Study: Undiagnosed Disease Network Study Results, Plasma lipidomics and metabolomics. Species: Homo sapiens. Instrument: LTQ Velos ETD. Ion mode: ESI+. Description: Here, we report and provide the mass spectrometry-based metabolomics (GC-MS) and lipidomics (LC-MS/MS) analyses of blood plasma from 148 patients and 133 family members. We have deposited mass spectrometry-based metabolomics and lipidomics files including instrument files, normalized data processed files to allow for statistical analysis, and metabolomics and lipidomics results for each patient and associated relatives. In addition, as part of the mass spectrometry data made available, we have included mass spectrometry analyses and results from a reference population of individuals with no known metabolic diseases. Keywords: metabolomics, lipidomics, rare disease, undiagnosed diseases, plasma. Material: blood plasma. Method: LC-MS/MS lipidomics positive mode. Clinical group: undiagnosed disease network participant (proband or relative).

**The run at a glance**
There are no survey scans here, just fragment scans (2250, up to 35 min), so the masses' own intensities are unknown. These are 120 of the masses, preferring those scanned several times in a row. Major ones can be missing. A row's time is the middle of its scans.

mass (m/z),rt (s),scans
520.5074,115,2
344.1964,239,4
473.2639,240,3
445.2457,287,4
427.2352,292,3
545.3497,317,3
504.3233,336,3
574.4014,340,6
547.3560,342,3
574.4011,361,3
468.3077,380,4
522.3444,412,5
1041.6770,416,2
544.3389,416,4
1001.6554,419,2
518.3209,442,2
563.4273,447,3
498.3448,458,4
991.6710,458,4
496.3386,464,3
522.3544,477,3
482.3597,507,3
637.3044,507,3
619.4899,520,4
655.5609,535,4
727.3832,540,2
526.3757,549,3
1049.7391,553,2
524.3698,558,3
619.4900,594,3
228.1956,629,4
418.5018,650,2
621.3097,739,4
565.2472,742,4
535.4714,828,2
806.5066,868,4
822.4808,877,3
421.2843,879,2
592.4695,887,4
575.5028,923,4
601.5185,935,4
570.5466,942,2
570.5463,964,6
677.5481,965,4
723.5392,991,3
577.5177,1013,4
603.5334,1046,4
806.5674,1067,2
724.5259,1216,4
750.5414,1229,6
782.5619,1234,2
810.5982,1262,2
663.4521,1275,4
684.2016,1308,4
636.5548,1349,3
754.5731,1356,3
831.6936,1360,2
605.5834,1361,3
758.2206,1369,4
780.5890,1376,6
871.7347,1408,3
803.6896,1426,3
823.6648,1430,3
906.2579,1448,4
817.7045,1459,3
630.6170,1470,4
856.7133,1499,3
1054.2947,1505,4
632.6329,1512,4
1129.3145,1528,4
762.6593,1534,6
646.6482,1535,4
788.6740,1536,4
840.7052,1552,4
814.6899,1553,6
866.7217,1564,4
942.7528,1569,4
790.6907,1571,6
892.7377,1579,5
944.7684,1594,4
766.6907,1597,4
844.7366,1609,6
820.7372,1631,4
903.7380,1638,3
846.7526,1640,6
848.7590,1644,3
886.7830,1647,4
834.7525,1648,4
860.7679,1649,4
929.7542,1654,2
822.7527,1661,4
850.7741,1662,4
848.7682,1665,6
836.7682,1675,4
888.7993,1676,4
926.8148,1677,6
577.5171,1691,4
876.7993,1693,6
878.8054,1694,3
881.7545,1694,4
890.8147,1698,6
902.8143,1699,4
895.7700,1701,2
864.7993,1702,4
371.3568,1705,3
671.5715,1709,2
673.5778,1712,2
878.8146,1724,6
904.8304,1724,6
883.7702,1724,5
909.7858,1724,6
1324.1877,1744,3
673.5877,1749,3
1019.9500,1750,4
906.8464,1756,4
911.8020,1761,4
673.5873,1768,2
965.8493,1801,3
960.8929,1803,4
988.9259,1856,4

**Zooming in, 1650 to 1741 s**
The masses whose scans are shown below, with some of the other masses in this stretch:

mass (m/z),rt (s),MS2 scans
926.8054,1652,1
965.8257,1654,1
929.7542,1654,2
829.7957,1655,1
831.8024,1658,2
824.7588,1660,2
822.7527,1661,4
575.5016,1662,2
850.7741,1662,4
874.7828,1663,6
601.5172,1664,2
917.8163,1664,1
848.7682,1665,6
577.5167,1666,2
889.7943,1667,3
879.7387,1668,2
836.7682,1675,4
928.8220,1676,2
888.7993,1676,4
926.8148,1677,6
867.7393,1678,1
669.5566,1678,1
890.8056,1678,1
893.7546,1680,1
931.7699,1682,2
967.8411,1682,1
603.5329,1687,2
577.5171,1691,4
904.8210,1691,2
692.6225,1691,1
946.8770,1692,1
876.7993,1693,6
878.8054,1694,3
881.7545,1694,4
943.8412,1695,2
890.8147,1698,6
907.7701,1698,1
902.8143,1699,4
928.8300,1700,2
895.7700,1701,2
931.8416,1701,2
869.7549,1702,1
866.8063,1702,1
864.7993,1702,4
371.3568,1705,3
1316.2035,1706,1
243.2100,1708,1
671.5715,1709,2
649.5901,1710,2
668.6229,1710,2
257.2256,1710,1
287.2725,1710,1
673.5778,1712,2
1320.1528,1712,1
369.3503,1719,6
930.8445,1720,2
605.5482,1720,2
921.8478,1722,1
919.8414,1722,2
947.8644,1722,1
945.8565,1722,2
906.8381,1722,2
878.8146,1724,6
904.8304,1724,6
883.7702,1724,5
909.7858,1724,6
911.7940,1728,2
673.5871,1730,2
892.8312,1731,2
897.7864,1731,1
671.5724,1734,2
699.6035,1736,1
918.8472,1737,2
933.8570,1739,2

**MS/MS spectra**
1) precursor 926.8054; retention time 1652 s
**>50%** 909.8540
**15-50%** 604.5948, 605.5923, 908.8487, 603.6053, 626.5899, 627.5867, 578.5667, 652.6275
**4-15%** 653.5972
Tentative composition C59H106NO6+. What was isolated is the M+2 isotope of that ion.

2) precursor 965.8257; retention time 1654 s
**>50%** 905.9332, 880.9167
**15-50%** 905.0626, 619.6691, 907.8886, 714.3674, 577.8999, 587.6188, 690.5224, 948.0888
Tentative composition C61H109N2O6+. This ion alone may not settle the call.

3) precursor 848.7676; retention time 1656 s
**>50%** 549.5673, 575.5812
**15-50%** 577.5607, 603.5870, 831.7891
Tentative composition C53H102NO6+. A better scan would help confirm this.

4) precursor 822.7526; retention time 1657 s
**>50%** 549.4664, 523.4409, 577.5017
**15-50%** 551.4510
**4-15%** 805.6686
Tentative composition C51H100NO6+.

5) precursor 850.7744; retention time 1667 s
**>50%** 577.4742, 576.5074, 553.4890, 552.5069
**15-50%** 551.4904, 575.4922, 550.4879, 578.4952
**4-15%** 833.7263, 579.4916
Ion formula C53H102NO6+; adduct and structure open. What was isolated is the M+2 isotope of that ion.

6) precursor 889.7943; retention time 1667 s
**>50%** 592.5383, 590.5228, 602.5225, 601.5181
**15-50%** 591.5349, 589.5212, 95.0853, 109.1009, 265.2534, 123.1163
Tentative composition C55H105N2O6+. This ion alone may not settle the call. (p = 0.87).
Peak assignments:
m/z 601.5181 C39H69O4+
m/z 591.5349 C38H71O4+
m/z 265.2534 C18H33O+
m/z 123.1163 C9H15+
m/z 109.1009 C8H13+
m/z 95.0853 C7H11+

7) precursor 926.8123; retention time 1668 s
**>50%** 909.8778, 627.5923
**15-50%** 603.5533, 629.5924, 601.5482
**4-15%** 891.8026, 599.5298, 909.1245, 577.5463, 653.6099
Tentative composition C59H108NO6+. A better scan would help confirm this.

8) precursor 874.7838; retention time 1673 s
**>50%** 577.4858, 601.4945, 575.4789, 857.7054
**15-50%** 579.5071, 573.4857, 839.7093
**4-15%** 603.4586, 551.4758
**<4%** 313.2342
Tentative composition C55H104NO6+. A better scan would help confirm this. Some main peaks are unassigned, so the spectrum may be mixed.

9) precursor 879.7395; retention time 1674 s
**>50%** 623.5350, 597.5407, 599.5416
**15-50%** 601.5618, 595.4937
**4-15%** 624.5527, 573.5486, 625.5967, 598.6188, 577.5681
Ion C55H100NaO6+, likely [M+Na]+ of C55H100O6; structure open. (p = 0.92). Class: Glycerolipids. A better scan would help confirm this.
Peak assignments:
m/z 623.5350 C40H72NaO3+
m/z 599.5416 C40H71O3+
m/z 595.4937 C36H67O6+

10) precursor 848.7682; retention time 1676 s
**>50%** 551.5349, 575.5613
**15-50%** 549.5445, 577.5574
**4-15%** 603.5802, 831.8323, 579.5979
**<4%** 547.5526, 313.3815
Ion formula C53H102NO6+; adduct and structure open. A better scan would help confirm this.

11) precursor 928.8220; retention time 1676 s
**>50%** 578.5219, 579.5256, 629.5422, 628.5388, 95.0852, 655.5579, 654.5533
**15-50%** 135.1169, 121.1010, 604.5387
Ion formula C59H108NO6+; adduct and structure open. (p = 0.98) Class: Glycerolipids. What was isolated is the M+2 isotope of that ion.

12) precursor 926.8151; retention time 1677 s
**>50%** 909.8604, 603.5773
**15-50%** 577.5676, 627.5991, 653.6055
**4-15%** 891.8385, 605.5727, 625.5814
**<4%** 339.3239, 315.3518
Tentative composition C59H108NO6+.

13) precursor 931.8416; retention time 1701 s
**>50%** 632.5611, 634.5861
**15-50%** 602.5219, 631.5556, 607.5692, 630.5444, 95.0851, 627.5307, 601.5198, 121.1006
Tentative composition C58H111N2O6+. (p = 0.53).
Chance of each structure for C58H107NO6 [M+NH4]+:
CCCCCCCCC=CCCCCCCCC(=O)OCC(N)(COC(=O)CCCCCCCC=CCCCCCCCC)COC(=O)CCCCCCCC=CCCCCCCCC: 0.10
something else: 0.90
Peak assignments:
m/z 632.5611 C40H74NO4+
m/z 631.5556 C40H73NO4+•
m/z 630.5444 C40H72NO4+
m/z 627.5307 C36H71N2O6+
m/z 601.5198 C39H69O4+
m/z 121.1006 C9H13+
m/z 95.0851 C7H11+

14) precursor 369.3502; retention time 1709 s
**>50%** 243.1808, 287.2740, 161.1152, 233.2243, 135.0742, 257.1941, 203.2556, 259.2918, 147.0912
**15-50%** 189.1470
Ion formula C27H45+; adduct and structure open. A better scan would help confirm this. Some main peaks are unassigned, so the spectrum may be mixed.

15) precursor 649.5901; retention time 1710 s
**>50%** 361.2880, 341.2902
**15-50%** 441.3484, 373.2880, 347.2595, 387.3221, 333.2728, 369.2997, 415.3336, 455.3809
Tentative composition C45H77O2+. A better scan would help confirm this. Some main peaks are unassigned, so the spectrum may be mixed.

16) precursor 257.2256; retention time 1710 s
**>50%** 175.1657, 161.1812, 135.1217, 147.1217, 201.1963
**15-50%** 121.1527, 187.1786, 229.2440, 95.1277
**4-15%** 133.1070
Ion formula C19H29+; adduct and structure open. A better scan would help confirm this. Some main peaks are unassigned, so the spectrum may be mixed.

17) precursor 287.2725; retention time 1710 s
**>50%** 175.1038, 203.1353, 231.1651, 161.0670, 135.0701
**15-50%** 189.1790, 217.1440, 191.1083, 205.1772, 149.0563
Ion formula C21H35+; adduct and structure open. A better scan would help confirm this. Some main peaks are unassigned, so the spectrum may be mixed.

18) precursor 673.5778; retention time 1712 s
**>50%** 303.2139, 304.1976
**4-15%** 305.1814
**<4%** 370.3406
Tentative composition C45H76NaO2+. What was isolated is the M+2 isotope of that ion.

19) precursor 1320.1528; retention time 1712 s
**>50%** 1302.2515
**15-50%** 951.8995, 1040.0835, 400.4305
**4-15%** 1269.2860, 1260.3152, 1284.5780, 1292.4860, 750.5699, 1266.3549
Ion formula C90H152NaO4+; adduct and structure open. This ion alone may not settle the call.

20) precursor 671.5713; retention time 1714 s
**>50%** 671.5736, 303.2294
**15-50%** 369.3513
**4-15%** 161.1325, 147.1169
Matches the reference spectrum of CE 18:2: C45H76O2, ion [M+Na]+. Class: cholesteryl ester.
Peak assignments:
m/z 671.5736 C45H76NaO2+ (precursor)
m/z 369.3513 C27H45+
m/z 303.2294 C18H32NaO2+
m/z 161.1325 C12H17+

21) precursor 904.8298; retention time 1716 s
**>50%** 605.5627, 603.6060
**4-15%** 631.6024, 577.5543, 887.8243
Tentative composition C57H110NO6+.

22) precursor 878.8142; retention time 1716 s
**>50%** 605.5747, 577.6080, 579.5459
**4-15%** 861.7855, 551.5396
Ion formula C55H108NO6+; adduct and structure open. A better scan would help confirm this.

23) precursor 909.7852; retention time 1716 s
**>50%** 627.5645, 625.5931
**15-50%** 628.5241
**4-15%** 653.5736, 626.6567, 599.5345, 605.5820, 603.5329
Ion formula C57H106NaO6+; adduct and structure open. A better scan would help confirm this.

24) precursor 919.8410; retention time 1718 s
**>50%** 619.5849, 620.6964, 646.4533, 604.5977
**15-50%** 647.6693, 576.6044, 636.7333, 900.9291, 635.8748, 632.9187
Tentative composition C57H111N2O6+. This ion alone may not settle the call.

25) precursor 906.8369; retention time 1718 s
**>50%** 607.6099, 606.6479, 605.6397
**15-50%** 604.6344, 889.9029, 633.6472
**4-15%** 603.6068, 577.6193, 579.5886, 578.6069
Tentative composition C57H110NO6+. What was isolated is the M+2 isotope of that ion.

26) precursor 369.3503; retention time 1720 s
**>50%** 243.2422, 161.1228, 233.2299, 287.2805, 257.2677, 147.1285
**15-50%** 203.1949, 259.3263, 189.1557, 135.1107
Tentative composition C27H45+. A better scan would help confirm this. Some main peaks are unassigned, so the spectrum may be mixed.

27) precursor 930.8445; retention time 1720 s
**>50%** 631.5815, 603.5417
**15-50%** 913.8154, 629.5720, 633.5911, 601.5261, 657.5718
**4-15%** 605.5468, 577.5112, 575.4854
Tentative composition C59H112NO6+.

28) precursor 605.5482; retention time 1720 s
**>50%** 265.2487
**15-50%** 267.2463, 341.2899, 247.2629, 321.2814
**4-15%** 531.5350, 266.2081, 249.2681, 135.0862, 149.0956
Tentative composition C39H73O4+. A better scan would help confirm this.

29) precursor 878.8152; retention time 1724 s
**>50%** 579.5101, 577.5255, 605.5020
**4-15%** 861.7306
Ion formula C55H108NO6+; adduct and structure open. Some main peaks are unassigned, so the spectrum may be mixed.

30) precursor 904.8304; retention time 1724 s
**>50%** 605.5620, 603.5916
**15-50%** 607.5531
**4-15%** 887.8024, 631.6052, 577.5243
Ion formula C57H110NO6+; adduct and structure open.

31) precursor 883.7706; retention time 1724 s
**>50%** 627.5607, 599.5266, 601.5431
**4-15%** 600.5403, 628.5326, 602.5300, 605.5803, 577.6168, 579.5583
Ion formula C55H104NaO6+; adduct and structure open. A better scan would help confirm this.

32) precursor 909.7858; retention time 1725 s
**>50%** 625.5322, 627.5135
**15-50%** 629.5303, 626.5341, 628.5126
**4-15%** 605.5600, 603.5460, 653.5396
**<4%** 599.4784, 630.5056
Ion formula C57H106NaO6+; adduct and structure open. A better scan would help confirm this.

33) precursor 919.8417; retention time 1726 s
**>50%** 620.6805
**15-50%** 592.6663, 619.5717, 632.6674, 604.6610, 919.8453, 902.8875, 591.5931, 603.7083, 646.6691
Tentative composition C57H111N2O6+. This ion alone may not settle the call. (p = 0.65)

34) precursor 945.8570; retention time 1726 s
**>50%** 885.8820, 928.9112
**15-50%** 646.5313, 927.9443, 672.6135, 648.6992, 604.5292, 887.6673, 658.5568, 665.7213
Tentative composition C59H113N2O6+. This ion alone may not settle the call.

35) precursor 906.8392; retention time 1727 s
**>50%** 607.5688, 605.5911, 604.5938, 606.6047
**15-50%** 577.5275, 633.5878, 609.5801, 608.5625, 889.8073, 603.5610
Tentative composition C57H110NO6+. What was isolated is the M+2 isotope of that ion.

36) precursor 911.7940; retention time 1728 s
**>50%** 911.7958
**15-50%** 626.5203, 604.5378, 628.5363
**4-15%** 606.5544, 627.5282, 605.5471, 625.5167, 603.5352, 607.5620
Ion formula C57H106NaO6+; adduct and structure open. (p = 0.91) Class: Glycerolipids. What was isolated is the M+2 isotope of that ion.

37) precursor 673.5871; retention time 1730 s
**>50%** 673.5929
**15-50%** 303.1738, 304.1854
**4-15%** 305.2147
Tentative composition C47H77O2+. A better scan would help confirm this. (p = 0.73).
Peak assignments:
m/z 673.5929 C47H77O2+ (precursor)
m/z 303.1738 C22H23O+

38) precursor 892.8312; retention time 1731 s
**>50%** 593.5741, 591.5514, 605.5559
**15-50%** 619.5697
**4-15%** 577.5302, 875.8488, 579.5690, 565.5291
Ion formula C56H110NO6+; adduct and structure open. A better scan would help confirm this.

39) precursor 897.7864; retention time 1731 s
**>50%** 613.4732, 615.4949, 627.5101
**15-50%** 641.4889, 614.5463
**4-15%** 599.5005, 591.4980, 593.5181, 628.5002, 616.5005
Tentative composition C56H106NaO6+. A better scan would help confirm this.

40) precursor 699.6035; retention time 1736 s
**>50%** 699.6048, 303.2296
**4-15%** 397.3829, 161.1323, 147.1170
[M+Na]+ of C47H80O2; probably SE 29:1/18:2, CCCCCC=CCC=CCCCCCCCC(=O)OC1CCC2(C)C(=CCC3C2CCC2(C)C(C(C)CCC(CC)C(C)C)CCC32)C1 or a near isomer. (p = 0.80). Class: Steroids and steroid derivatives.
Peak assignments:
m/z 699.6048 C47H80NaO2+ (precursor)
m/z 397.3829 C29H49+
m/z 303.2296 C18H32NaO2+
m/z 161.1323 C12H17+
m/z 147.1170 C11H15+

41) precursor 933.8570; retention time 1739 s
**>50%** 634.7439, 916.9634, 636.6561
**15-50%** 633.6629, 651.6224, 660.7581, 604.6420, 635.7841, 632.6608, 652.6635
Tentative composition C58H113N2O6+. A better scan would help confirm this.

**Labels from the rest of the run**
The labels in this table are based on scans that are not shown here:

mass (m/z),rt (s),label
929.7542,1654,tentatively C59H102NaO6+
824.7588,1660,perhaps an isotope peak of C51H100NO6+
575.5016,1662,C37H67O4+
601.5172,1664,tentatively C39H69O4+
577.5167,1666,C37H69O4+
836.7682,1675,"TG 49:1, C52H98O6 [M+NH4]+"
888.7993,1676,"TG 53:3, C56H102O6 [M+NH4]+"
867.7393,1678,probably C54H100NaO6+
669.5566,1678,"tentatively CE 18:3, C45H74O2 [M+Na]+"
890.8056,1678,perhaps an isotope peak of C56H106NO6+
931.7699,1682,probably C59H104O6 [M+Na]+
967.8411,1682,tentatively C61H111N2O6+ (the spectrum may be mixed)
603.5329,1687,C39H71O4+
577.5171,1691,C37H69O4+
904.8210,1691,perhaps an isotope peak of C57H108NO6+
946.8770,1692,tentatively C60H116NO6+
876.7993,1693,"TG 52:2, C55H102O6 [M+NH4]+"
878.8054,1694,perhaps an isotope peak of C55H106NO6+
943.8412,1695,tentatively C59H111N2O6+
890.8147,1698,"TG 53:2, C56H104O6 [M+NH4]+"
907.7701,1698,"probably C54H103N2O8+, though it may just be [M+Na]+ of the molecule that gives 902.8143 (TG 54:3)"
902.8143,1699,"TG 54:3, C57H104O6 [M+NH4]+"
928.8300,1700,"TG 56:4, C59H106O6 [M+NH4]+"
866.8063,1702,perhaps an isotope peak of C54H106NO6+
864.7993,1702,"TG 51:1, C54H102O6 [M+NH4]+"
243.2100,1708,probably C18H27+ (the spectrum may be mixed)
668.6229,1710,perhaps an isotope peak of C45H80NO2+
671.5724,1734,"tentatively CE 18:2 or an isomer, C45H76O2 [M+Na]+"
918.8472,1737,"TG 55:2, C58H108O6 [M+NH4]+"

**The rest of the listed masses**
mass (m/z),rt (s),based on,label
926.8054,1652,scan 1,perhaps an isotope peak of C59H106NO6+
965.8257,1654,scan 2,tentatively C61H109N2O6+
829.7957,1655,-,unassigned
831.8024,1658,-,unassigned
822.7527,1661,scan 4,tentatively C51H100NO6+
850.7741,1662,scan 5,perhaps an isotope peak of C53H102NO6+
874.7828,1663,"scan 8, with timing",probably [M+NH4]+ of the molecule that gives 879.7387 (C55H100O6)
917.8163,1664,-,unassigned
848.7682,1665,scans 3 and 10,tentatively C53H102NO6+
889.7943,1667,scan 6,tentatively C55H105N2O6+
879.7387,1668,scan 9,probably C55H100O6 [M+Na]+
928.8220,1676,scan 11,perhaps an isotope peak of C59H108NO6+
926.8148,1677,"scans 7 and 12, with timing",probably [M+NH4]+ of the molecule that gives 931.7699 (C59H104O6)
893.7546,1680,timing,probably [M+Na]+ of the molecule that gives 888.7993 (TG 53:3)
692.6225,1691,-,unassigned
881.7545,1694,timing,probably [M+Na]+ of the molecule that gives 876.7993 (TG 52:2)
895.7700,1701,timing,probably [M+Na]+ of the molecule that gives 890.8147 (TG 53:2)
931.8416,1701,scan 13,tentatively C58H111N2O6+
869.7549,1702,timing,probably [M+Na]+ of the molecule that gives 864.7993 (TG 51:1)
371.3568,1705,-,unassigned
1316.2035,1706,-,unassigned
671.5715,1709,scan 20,"putatively CE 18:2, C45H76O2 [M+Na]+"
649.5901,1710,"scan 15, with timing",probably [M+H]+ of the molecule that gives 671.5715 (putatively CE 18:2)
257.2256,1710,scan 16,probably C19H29+ (the spectrum may be mixed)
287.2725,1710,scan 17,probably C21H35+ (the spectrum may be mixed)
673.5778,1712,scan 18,perhaps an isotope peak of C45H76NaO2+
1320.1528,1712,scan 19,probably C90H152NaO4+
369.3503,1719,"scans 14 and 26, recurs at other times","probably C27H45+ (the spectrum may be mixed) (perhaps background, or a peak's tail)"
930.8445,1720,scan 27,tentatively C59H112NO6+
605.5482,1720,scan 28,tentatively C39H73O4+
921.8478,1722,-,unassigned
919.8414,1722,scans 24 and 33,tentatively C57H111N2O6+
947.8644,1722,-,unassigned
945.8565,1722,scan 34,tentatively C59H113N2O6+
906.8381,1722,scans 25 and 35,perhaps an isotope peak of C57H110NO6+
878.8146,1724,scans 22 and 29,probably C55H108NO6+
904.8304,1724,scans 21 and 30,tentatively C57H110NO6+
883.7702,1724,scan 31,probably C55H104NaO6+
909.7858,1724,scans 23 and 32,probably C57H106NaO6+
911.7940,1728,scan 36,perhaps an isotope peak of C57H106NaO6+
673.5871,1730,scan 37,tentatively C47H77O2+
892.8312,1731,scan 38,probably C56H110NO6+
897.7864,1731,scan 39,tentatively C56H106NaO6+
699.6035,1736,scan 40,"likely SE 29:1/18:2 or an isomer, C47H80O2 [M+Na]+"
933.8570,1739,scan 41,tentatively C58H113N2O6+

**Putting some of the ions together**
- At 1668 s, 2 masses probably come from one molecule, C55H100O6: 879.7387 [M+Na]+ and 874.7828 [M+NH4]+.
- At 1676 s, 2 masses probably come from one molecule, TG 53:3 (C56H102O6): 888.7993 [M+NH4]+ and 893.7546 [M+Na]+.
- At 1682 s, 2 masses probably come from one molecule, C59H104O6: 931.7699 [M+Na]+ and 926.8148 [M+NH4]+.
- At 1693 s, 2 masses probably come from one molecule, TG 52:2 (C55H102O6): 876.7993 [M+NH4]+ and 881.7545 [M+Na]+.
- At 1698 s, 2 masses probably come from one molecule, TG 53:2 (C56H104O6): 890.8147 [M+NH4]+ and 895.7700 [M+Na]+.
- At 1702 s, 2 masses probably come from one molecule, TG 51:1 (C54H102O6): 864.7993 [M+NH4]+ and 869.7549 [M+Na]+.
- At 1709 s, 2 masses probably come from one molecule, putatively CE 18:2 (C45H76O2): 671.5715 [M+Na]+ and 649.5901 [M+H]+.